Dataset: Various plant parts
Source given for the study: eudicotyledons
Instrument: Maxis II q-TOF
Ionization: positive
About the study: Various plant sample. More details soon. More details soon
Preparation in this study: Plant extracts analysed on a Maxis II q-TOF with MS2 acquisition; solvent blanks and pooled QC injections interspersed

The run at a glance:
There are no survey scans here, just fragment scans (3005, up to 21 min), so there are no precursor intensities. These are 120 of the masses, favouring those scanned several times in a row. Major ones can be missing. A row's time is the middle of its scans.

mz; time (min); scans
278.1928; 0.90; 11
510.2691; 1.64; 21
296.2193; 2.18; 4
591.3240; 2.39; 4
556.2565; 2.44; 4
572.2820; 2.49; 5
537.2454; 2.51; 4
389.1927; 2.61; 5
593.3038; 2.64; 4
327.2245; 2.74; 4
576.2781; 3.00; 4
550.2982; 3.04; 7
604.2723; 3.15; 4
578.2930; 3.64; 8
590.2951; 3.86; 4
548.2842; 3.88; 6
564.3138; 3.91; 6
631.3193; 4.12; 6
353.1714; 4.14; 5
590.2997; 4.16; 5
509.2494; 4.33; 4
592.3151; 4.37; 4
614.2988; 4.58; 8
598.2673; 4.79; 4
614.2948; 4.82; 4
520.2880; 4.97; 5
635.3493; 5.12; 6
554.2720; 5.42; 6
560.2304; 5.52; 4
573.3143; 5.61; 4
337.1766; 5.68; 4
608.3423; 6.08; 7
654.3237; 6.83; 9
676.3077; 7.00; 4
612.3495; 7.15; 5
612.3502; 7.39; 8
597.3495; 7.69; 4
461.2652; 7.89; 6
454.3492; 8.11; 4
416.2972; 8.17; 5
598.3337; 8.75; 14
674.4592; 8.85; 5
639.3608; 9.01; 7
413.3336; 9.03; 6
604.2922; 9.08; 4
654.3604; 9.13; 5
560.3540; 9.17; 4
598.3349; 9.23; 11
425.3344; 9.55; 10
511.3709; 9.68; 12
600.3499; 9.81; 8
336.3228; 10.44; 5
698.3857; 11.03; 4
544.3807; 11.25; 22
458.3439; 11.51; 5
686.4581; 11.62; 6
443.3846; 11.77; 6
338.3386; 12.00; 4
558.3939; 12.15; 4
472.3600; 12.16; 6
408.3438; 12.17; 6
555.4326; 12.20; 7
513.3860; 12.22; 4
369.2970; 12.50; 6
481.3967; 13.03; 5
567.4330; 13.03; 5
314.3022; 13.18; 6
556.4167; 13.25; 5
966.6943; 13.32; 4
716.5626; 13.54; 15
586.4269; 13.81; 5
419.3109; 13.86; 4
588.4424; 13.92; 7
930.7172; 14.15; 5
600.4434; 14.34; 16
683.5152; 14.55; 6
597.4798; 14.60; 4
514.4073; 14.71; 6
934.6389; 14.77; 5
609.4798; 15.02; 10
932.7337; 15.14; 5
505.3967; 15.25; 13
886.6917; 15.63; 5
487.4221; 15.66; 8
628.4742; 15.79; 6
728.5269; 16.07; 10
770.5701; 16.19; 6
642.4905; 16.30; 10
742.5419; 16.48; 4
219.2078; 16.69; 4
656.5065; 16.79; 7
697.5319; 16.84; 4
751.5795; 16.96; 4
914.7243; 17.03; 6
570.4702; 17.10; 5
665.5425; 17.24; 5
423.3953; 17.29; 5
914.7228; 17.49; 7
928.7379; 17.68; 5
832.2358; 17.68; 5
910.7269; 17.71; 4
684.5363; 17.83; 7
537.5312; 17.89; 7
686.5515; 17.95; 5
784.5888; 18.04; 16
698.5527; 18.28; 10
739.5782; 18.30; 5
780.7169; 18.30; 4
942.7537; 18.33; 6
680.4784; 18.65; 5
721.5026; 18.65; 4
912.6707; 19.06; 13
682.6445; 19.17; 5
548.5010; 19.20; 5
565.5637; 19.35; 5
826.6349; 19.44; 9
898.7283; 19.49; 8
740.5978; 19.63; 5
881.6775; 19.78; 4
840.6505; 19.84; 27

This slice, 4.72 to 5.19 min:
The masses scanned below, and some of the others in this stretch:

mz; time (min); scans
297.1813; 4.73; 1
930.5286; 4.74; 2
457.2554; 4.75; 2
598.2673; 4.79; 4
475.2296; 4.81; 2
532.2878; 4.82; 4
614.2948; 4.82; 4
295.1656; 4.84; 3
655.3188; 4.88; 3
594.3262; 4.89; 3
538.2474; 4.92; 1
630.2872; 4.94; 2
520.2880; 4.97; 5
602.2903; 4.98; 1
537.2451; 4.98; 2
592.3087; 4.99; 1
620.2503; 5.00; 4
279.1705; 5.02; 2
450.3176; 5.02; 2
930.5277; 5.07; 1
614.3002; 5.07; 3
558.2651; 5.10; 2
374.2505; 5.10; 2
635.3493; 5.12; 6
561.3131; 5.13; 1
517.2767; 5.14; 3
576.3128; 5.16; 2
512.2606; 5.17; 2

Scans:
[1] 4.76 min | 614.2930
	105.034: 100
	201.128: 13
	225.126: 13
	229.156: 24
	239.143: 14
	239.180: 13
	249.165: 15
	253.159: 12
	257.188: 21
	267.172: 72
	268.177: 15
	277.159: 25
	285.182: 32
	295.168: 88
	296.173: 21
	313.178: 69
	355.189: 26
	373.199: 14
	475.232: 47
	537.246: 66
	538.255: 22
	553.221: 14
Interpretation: C33H44NO10+; most likely C33H40O10 as [M+NH4]+. No structure assigned. (p = 1.00). Likely class: Prenol lipids.
Fragment ions: 105.034 C7H5O+ | 201.128 C14H17O+ | 225.126 C16H17O+ | 229.156 C16H21O+ | 239.143 C17H19O+ | 239.180 C18H23+ | 249.165 C19H21+ | 253.159 C18H21O+ | 257.188 C18H25O+ | 267.172 C19H23O+ | 277.159 C20H21O+ | 285.182 C19H25O2+ | 295.168 C20H23O2+ | 313.178 C20H25O3+ | 355.189 C22H27O4+ | 373.199 C22H29O5+ | 475.232 C26H35O8+ | 537.246 C31H37O8+

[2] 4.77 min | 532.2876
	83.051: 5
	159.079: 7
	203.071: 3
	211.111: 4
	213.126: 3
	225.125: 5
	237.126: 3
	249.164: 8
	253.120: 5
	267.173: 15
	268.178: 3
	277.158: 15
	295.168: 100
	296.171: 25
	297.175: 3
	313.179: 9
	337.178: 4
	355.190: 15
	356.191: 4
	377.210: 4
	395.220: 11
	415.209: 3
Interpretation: C29H42NO8+; most likely C29H38O8 as [M+NH4]+. No structure assigned. (p = 0.92).
Fragment ions: 159.079 C11H11O+ | 225.125 C16H17O+ | 249.164 C19H21+ | 253.120 C17H17O2+ | 267.173 C19H23O+ | 277.158 C20H21O+ | 295.168 C20H23O2+ | 313.179 C20H25O3+ | 355.190 C22H27O4+ | 395.220 C25H31O4+

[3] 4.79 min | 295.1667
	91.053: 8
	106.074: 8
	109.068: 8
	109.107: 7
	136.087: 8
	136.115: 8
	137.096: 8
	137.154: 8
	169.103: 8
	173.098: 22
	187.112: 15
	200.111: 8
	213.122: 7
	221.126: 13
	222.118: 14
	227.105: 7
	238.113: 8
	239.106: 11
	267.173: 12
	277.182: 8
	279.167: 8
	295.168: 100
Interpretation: Ion formula probably C20H23O2+. This scan alone may not settle the call.

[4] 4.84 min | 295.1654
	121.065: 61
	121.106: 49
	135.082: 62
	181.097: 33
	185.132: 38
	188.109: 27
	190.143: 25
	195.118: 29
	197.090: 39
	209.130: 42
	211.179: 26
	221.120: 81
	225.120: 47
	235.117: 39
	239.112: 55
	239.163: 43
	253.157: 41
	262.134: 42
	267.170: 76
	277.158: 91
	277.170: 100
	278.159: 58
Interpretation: Ion formula probably C20H23O2+. This scan alone may not settle the call.

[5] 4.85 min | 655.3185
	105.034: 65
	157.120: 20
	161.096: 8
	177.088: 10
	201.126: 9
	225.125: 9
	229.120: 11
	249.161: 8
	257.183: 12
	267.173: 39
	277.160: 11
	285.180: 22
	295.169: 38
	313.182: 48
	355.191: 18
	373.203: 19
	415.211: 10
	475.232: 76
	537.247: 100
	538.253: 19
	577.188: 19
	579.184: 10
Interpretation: Ion formula probably C35H47N2O10+. This ion alone may not settle the call. (p = 0.69).
Fragment ions: 105.034 C7H5O+ | 161.096 C11H13O+ | 177.088 C6H13N2O4+ | 201.126 C14H17O+ | 257.183 C13H25N2O3+ | 267.173 C19H23O+ | 277.160 C20H21O+ | 285.180 C14H25N2O4+ | 295.169 C20H23O2+ | 355.191 C22H27O4+ | 538.253 C34H36NO5+

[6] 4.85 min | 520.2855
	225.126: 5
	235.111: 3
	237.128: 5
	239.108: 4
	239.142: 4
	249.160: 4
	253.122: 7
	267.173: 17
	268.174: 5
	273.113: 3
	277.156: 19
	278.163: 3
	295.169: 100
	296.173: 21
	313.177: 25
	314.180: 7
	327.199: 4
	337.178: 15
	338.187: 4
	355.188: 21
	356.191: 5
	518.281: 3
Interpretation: C28H42NO8+; most likely C28H38O8 as [M+NH4]+. No structure assigned. (p = 0.82). Likely class: Prenol lipids.
Fragment ions: 225.126 C16H17O+ | 237.128 C17H17O+ | 253.122 C17H17O2+ | 267.173 C19H23O+ | 277.156 C20H21O+ | 295.169 C20H23O2+ | 313.177 C20H25O3+ | 327.199 C14H31O8+ | 355.188 C22H27O4+

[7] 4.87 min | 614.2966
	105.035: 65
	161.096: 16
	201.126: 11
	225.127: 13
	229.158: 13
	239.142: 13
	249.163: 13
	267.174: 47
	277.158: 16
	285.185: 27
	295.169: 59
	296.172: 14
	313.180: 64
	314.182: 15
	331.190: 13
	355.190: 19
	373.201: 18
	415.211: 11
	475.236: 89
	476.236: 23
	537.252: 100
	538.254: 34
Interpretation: The ion is C31H45NNaO10+. This ion alone may not settle the call. (p = 0.97).
Fragment ions: 105.035 C7H5O+ | 161.096 C11H13O+ | 475.236 C26H35O8+

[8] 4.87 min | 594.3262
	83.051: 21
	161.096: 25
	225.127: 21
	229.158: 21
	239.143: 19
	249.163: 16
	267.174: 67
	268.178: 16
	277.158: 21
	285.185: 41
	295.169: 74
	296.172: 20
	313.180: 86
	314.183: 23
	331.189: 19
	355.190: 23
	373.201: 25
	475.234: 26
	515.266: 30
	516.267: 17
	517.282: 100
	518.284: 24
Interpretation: Tentative formulas, best first: C31H48NO10+, score 0.11.

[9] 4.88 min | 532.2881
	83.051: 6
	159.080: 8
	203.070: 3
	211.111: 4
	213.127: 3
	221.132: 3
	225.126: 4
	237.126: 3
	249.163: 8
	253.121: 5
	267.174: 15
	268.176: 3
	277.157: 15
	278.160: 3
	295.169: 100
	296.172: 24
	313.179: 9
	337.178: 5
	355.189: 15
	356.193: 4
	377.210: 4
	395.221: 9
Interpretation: C29H42NO8+; most likely C29H38O8 as [M+NH4]+. No structure assigned. (p = 0.92). Likely class: Prenol lipids.
Fragment ions: 159.080 C11H11O+ | 225.126 C16H17O+ | 249.163 C19H21+ | 253.121 C17H17O2+ | 267.174 C19H23O+ | 277.157 C20H21O+ | 295.169 C20H23O2+ | 313.179 C20H25O3+ | 337.178 C22H25O3+ | 355.189 C22H27O4+ | 395.221 C25H31O4+

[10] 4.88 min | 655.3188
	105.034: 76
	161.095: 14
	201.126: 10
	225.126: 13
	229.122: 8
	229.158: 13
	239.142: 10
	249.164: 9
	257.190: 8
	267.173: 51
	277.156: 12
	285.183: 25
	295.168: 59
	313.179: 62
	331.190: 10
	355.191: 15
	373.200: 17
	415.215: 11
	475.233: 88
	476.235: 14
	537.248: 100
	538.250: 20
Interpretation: Ion formula probably C35H47N2O10+. This ion alone may not settle the call. (p = 0.62).
Fragment ions: 105.034 C7H5O+ | 161.095 C11H13O+ | 201.126 C14H17O+ | 225.126 C16H17O+ | 229.122 C15H17O2+ | 229.158 C16H21O+ | 239.142 C17H19O+ | 249.164 C19H21+ | 257.190 C18H25O+ | 267.173 C19H23O+ | 295.168 C20H23O2+ | 331.190 C20H27O4+ | 355.191 C22H27O4+

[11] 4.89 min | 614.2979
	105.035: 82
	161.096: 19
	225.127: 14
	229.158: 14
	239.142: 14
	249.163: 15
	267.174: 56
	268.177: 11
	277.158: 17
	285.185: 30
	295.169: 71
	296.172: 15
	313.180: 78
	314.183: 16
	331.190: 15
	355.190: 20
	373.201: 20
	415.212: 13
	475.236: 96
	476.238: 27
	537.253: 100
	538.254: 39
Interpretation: C33H44NO10+; most likely C33H40O10 as [M+NH4]+. No structure assigned. (p = 1.00). Likely class: Prenol lipids.
Fragment ions: 105.035 C7H5O+ | 161.096 C11H13O+ | 225.127 C16H17O+ | 229.158 C16H21O+ | 239.142 C17H19O+ | 249.163 C19H21+ | 267.174 C19H23O+ | 277.158 C20H21O+ | 285.185 C19H25O2+ | 295.169 C20H23O2+ | 313.180 C20H25O3+ | 331.190 C20H27O4+ | 355.190 C22H27O4+ | 373.201 C22H29O5+ | 415.212 C24H31O6+ | 475.236 C26H35O8+ | 537.253 C31H37O8+

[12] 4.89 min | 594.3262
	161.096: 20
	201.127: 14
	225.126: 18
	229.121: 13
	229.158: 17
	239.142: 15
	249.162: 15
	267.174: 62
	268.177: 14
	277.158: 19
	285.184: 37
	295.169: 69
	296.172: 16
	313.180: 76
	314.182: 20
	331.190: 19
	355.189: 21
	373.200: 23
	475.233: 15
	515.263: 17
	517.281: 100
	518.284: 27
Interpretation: Tentative formulas, best first: C31H48NO10+, score 0.16.

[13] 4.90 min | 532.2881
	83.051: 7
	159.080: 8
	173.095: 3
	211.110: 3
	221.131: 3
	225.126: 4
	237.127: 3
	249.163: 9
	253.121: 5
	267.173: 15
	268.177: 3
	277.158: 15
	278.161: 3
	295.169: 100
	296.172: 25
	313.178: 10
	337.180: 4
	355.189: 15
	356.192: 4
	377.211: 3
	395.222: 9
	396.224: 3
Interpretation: C29H42NO8+; most likely C29H38O8 as [M+NH4]+. No structure assigned. (p = 0.92). Likely class: Prenol lipids.
Fragment ions: 159.080 C11H11O+ | 225.126 C16H17O+ | 249.163 C19H21+ | 253.121 C17H17O2+ | 267.173 C19H23O+ | 277.158 C20H21O+ | 295.169 C20H23O2+ | 313.178 C20H25O3+ | 337.180 C22H25O3+ | 355.189 C22H27O4+ | 395.222 C25H31O4+

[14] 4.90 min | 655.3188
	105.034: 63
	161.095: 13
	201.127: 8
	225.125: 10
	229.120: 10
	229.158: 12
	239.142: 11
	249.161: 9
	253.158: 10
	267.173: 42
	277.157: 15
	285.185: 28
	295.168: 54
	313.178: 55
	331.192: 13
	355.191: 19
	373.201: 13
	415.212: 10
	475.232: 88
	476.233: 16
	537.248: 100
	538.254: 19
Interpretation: Ion formula probably C35H47N2O10+. This ion alone may not settle the call. (p = 0.64).
Fragment ions: 105.034 C7H5O+ | 161.095 C11H13O+ | 201.127 C14H17O+ | 229.158 C16H21O+ | 239.142 C17H19O+ | 253.158 C18H21O+ | 285.185 C19H25O2+ | 331.192 C20H27O4+ | 355.191 C22H27O4+ | 373.201 C22H29O5+ | 415.212 C24H31O6+

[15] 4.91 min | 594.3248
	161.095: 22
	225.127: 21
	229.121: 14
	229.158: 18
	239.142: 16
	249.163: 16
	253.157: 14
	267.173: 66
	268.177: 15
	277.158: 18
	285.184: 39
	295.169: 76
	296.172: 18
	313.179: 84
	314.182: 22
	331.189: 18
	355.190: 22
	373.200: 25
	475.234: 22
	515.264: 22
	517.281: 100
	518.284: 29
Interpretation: Tentatively CCC(C)C(=O)OC1C(C)C(=O)C23CC(C)C(OC(C)=O)C2(C=C(C)C(OC(C)=O)C(OC(C)=O)C2C1C2(C)C)O3 or a related isomer (C31H44O10, [M+NH4]+). (p = 0.51). Likely class: Prenol lipids.
Fragment ions: 161.095 C11H13O+ | 225.127 C16H17O+ | 229.121 C15H17O2+ | 229.158 C16H21O+ | 239.142 C17H19O+ | 249.163 C19H21+ | 253.157 C18H21O+ | 267.173 C19H23O+ | 277.158 C20H21O+ | 285.184 C19H25O2+ | 295.169 C20H23O2+ | 313.179 C20H25O3+ | 331.189 C20H27O4+ | 355.190 C22H27O4+ | 373.200 C22H29O5+ | 475.234 C26H35O8+ | 515.264 C29H39O8+ | 517.281 C29H41O8+

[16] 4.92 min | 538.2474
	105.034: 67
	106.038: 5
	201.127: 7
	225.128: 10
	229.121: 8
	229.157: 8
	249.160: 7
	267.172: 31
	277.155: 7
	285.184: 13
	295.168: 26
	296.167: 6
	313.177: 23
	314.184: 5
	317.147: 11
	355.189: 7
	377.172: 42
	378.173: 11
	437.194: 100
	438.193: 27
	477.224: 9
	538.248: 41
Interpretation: Tentative formulas, best first: C27H40NO8S+, score 0.15.

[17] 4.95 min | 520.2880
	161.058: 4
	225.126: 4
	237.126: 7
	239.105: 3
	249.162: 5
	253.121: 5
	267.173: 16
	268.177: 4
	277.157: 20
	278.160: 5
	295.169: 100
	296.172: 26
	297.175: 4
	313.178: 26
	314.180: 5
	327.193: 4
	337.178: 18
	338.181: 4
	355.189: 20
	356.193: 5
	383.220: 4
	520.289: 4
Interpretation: C28H42NO8+; most likely C28H38O8 as [M+NH4]+. No structure assigned. (p = 0.82). Likely class: Prenol lipids.
Fragment ions: 237.126 C17H17O+ | 249.162 C19H21+ | 253.121 C17H17O2+ | 267.173 C19H23O+ | 277.157 C20H21O+ | 295.169 C20H23O2+ | 313.178 C20H25O3+ | 355.189 C22H27O4+ | 520.289 precursor

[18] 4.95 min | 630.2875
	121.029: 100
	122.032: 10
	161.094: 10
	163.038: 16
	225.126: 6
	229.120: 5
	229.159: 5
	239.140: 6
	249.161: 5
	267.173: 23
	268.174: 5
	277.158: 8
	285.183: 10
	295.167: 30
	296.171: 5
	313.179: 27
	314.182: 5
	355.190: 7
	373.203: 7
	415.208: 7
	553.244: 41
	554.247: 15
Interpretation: C33H44NO11+; most likely C33H40O11 as [M+NH4]+. No structure assigned. (p = 0.97). Likely class: Prenol lipids.
Fragment ions: 121.029 C7H5O2+ | 161.094 C11H13O+ | 163.038 C9H7O3+ | 225.126 C16H17O+ | 229.120 C15H17O2+ | 229.159 C16H21O+ | 239.140 C17H19O+ | 249.161 C19H21+ | 267.173 C19H23O+ | 277.158 C20H21O+ | 285.183 C19H25O2+ | 295.167 C20H23O2+ | 313.179 C20H25O3+ | 355.190 C22H27O4+ | 415.208 C24H31O6+ | 553.244 C31H37O9+

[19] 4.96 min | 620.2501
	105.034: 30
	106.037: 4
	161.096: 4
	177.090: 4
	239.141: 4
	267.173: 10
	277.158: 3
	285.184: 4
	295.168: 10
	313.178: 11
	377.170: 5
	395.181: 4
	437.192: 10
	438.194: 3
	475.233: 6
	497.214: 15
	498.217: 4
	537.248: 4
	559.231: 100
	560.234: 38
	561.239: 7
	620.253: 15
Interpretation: Tentative formulas, best first: C34H38NO10+, score 0.17.

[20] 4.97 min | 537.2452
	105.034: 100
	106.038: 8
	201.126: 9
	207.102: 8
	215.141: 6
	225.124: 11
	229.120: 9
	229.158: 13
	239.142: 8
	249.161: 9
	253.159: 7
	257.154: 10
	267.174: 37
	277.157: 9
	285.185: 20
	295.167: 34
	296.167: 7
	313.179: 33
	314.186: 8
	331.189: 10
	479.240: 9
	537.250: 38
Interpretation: The ion is C31H37O8+. (p = 0.98).
Fragment ions: 105.034 C7H5O+ | 201.126 C14H17O+ | 207.102 C12H15O3+ | 215.141 C15H19O+ | 229.120 C15H17O2+ | 229.158 C16H21O+ | 239.142 C17H19O+ | 249.161 C19H21+ | 253.159 C18H21O+ | 257.154 C17H21O2+ | 267.174 C19H23O+ | 277.157 C20H21O+ | 285.185 C19H25O2+ | 295.167 C20H23O2+ | 313.179 C20H25O3+ | 331.189 C20H27O4+ | 479.240 C29H35O6+ | 537.250 precursor

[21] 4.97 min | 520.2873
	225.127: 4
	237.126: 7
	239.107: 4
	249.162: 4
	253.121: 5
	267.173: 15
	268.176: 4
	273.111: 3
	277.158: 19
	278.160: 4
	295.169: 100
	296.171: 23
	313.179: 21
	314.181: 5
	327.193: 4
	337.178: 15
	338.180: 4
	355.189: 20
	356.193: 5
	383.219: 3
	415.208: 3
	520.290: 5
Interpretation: C28H42NO8+; most likely C28H38O8 as [M+NH4]+. No structure assigned. (p = 0.82).
Fragment ions: 225.127 C16H17O+ | 237.126 C17H17O+ | 253.121 C17H17O2+ | 267.173 C19H23O+ | 277.158 C20H21O+ | 295.169 C20H23O2+ | 313.179 C20H25O3+ | 355.189 C22H27O4+ | 520.290 precursor

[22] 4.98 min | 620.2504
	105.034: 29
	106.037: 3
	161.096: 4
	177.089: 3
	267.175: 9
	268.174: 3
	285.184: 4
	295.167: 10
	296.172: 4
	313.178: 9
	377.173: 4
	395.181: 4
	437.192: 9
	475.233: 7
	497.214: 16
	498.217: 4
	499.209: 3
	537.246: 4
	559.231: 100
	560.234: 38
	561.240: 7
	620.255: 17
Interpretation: Tentative formulas, best first: C27H42NO15+, score 0.12; C34H38NO10+, score 0.11.

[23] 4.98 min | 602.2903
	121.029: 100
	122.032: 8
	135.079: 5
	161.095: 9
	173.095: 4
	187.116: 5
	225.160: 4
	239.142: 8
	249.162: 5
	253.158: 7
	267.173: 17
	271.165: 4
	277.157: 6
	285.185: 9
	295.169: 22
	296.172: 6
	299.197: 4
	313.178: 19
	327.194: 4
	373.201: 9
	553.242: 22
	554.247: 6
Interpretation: Ion formula probably C32H44NO10+. This ion alone may not settle the call. (p = 0.57).
Fragment ions: 121.029 C7H5O2+ | 135.079 C9H11O+ | 161.095 C11H13O+ | 239.142 C17H19O+ | 249.162 C19H21+ | 253.158 C18H21O+ | 267.173 C19H23O+ | 277.157 C20H21O+ | 285.185 C19H25O2+ | 295.169 C20H23O2+ | 299.197 C20H27O2+ | 313.178 C20H25O3+ | 327.194 C21H27O3+ | 373.201 C22H29O5+ | 553.242 C31H37O9+

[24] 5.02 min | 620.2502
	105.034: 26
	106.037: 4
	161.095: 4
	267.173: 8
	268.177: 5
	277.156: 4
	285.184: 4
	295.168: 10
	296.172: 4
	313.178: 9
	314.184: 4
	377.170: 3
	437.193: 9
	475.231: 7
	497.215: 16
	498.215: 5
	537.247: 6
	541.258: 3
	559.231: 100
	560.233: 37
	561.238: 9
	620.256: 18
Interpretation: Tentative formulas, best first: C34H38NO10+, score 0.17.

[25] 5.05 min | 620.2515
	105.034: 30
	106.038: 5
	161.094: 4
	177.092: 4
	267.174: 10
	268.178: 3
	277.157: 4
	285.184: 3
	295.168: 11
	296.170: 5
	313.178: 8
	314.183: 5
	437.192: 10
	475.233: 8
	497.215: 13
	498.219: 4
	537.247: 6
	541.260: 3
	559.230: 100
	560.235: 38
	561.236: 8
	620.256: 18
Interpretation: Tentative formulas, best first: C34H38NO10+, score 0.12.

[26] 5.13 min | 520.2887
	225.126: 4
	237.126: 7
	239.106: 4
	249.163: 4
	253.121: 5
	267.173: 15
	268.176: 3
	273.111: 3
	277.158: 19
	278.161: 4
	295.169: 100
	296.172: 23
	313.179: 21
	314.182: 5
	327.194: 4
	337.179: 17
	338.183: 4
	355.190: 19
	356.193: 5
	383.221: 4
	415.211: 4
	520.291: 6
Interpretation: C28H42NO8+; most likely C28H38O8 as [M+NH4]+. No structure assigned. (p = 0.82). Likely class: Prenol lipids.
Fragment ions: 237.126 C17H17O+ | 249.163 C19H21+ | 253.121 C17H17O2+ | 267.173 C19H23O+ | 277.158 C20H21O+ | 295.169 C20H23O2+ | 313.179 C20H25O3+ | 355.190 C22H27O4+ | 383.221 C24H31O4+ | 520.291 precursor

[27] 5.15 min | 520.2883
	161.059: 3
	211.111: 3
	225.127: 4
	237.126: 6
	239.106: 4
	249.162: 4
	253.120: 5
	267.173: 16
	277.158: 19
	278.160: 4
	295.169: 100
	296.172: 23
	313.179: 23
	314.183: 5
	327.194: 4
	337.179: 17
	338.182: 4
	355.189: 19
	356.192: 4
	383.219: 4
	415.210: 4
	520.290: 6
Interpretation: C28H42NO8+; most likely C28H38O8 as [M+NH4]+. No structure assigned. (p = 0.82). Likely class: Prenol lipids.
Fragment ions: 237.126 C17H17O+ | 249.162 C19H21+ | 253.120 C17H17O2+ | 267.173 C19H23O+ | 277.158 C20H21O+ | 295.169 C20H23O2+ | 313.179 C20H25O3+ | 355.189 C22H27O4+ | 415.210 C24H31O6+ | 520.290 precursor

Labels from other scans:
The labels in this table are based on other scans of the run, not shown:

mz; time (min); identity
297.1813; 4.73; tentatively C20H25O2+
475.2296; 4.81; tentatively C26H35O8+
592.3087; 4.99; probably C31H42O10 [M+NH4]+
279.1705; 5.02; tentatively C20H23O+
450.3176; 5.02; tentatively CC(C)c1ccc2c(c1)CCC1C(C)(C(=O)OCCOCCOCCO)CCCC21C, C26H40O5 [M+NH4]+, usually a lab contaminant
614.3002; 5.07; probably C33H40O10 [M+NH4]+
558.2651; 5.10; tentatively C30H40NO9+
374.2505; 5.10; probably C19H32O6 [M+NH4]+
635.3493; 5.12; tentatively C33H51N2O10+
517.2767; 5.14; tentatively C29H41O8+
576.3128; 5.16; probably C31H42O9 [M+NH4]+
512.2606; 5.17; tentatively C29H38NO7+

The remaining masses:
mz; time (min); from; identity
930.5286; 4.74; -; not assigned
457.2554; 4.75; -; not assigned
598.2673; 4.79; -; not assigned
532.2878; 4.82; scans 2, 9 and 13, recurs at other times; probably C29H38O8 [M+NH4]+ (perhaps background, or a peak's tail)
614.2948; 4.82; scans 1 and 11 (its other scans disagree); probably C33H40O10 [M+NH4]+
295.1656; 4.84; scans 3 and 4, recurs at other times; tentatively C20H23O2+ (perhaps background, or a peak's tail)
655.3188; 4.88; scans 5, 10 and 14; tentatively C35H47N2O10+
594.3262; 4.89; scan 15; tentatively CCC(C)C(=O)OC1C(C)C(=O)C23CC(C)C(OC(C)=O)C2(C=C(C)C(OC(C)=O)C(OC(C)=O)C2C1C2(C)C)O3 or an isomer, C31H44O10 [M+NH4]+
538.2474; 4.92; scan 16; not assigned
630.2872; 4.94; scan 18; probably C33H40O11 [M+NH4]+
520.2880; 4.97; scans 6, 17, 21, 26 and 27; probably C28H38O8 [M+NH4]+
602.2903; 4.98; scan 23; tentatively C32H44NO10+
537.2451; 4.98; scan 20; C31H37O8+
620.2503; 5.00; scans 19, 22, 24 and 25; not assigned
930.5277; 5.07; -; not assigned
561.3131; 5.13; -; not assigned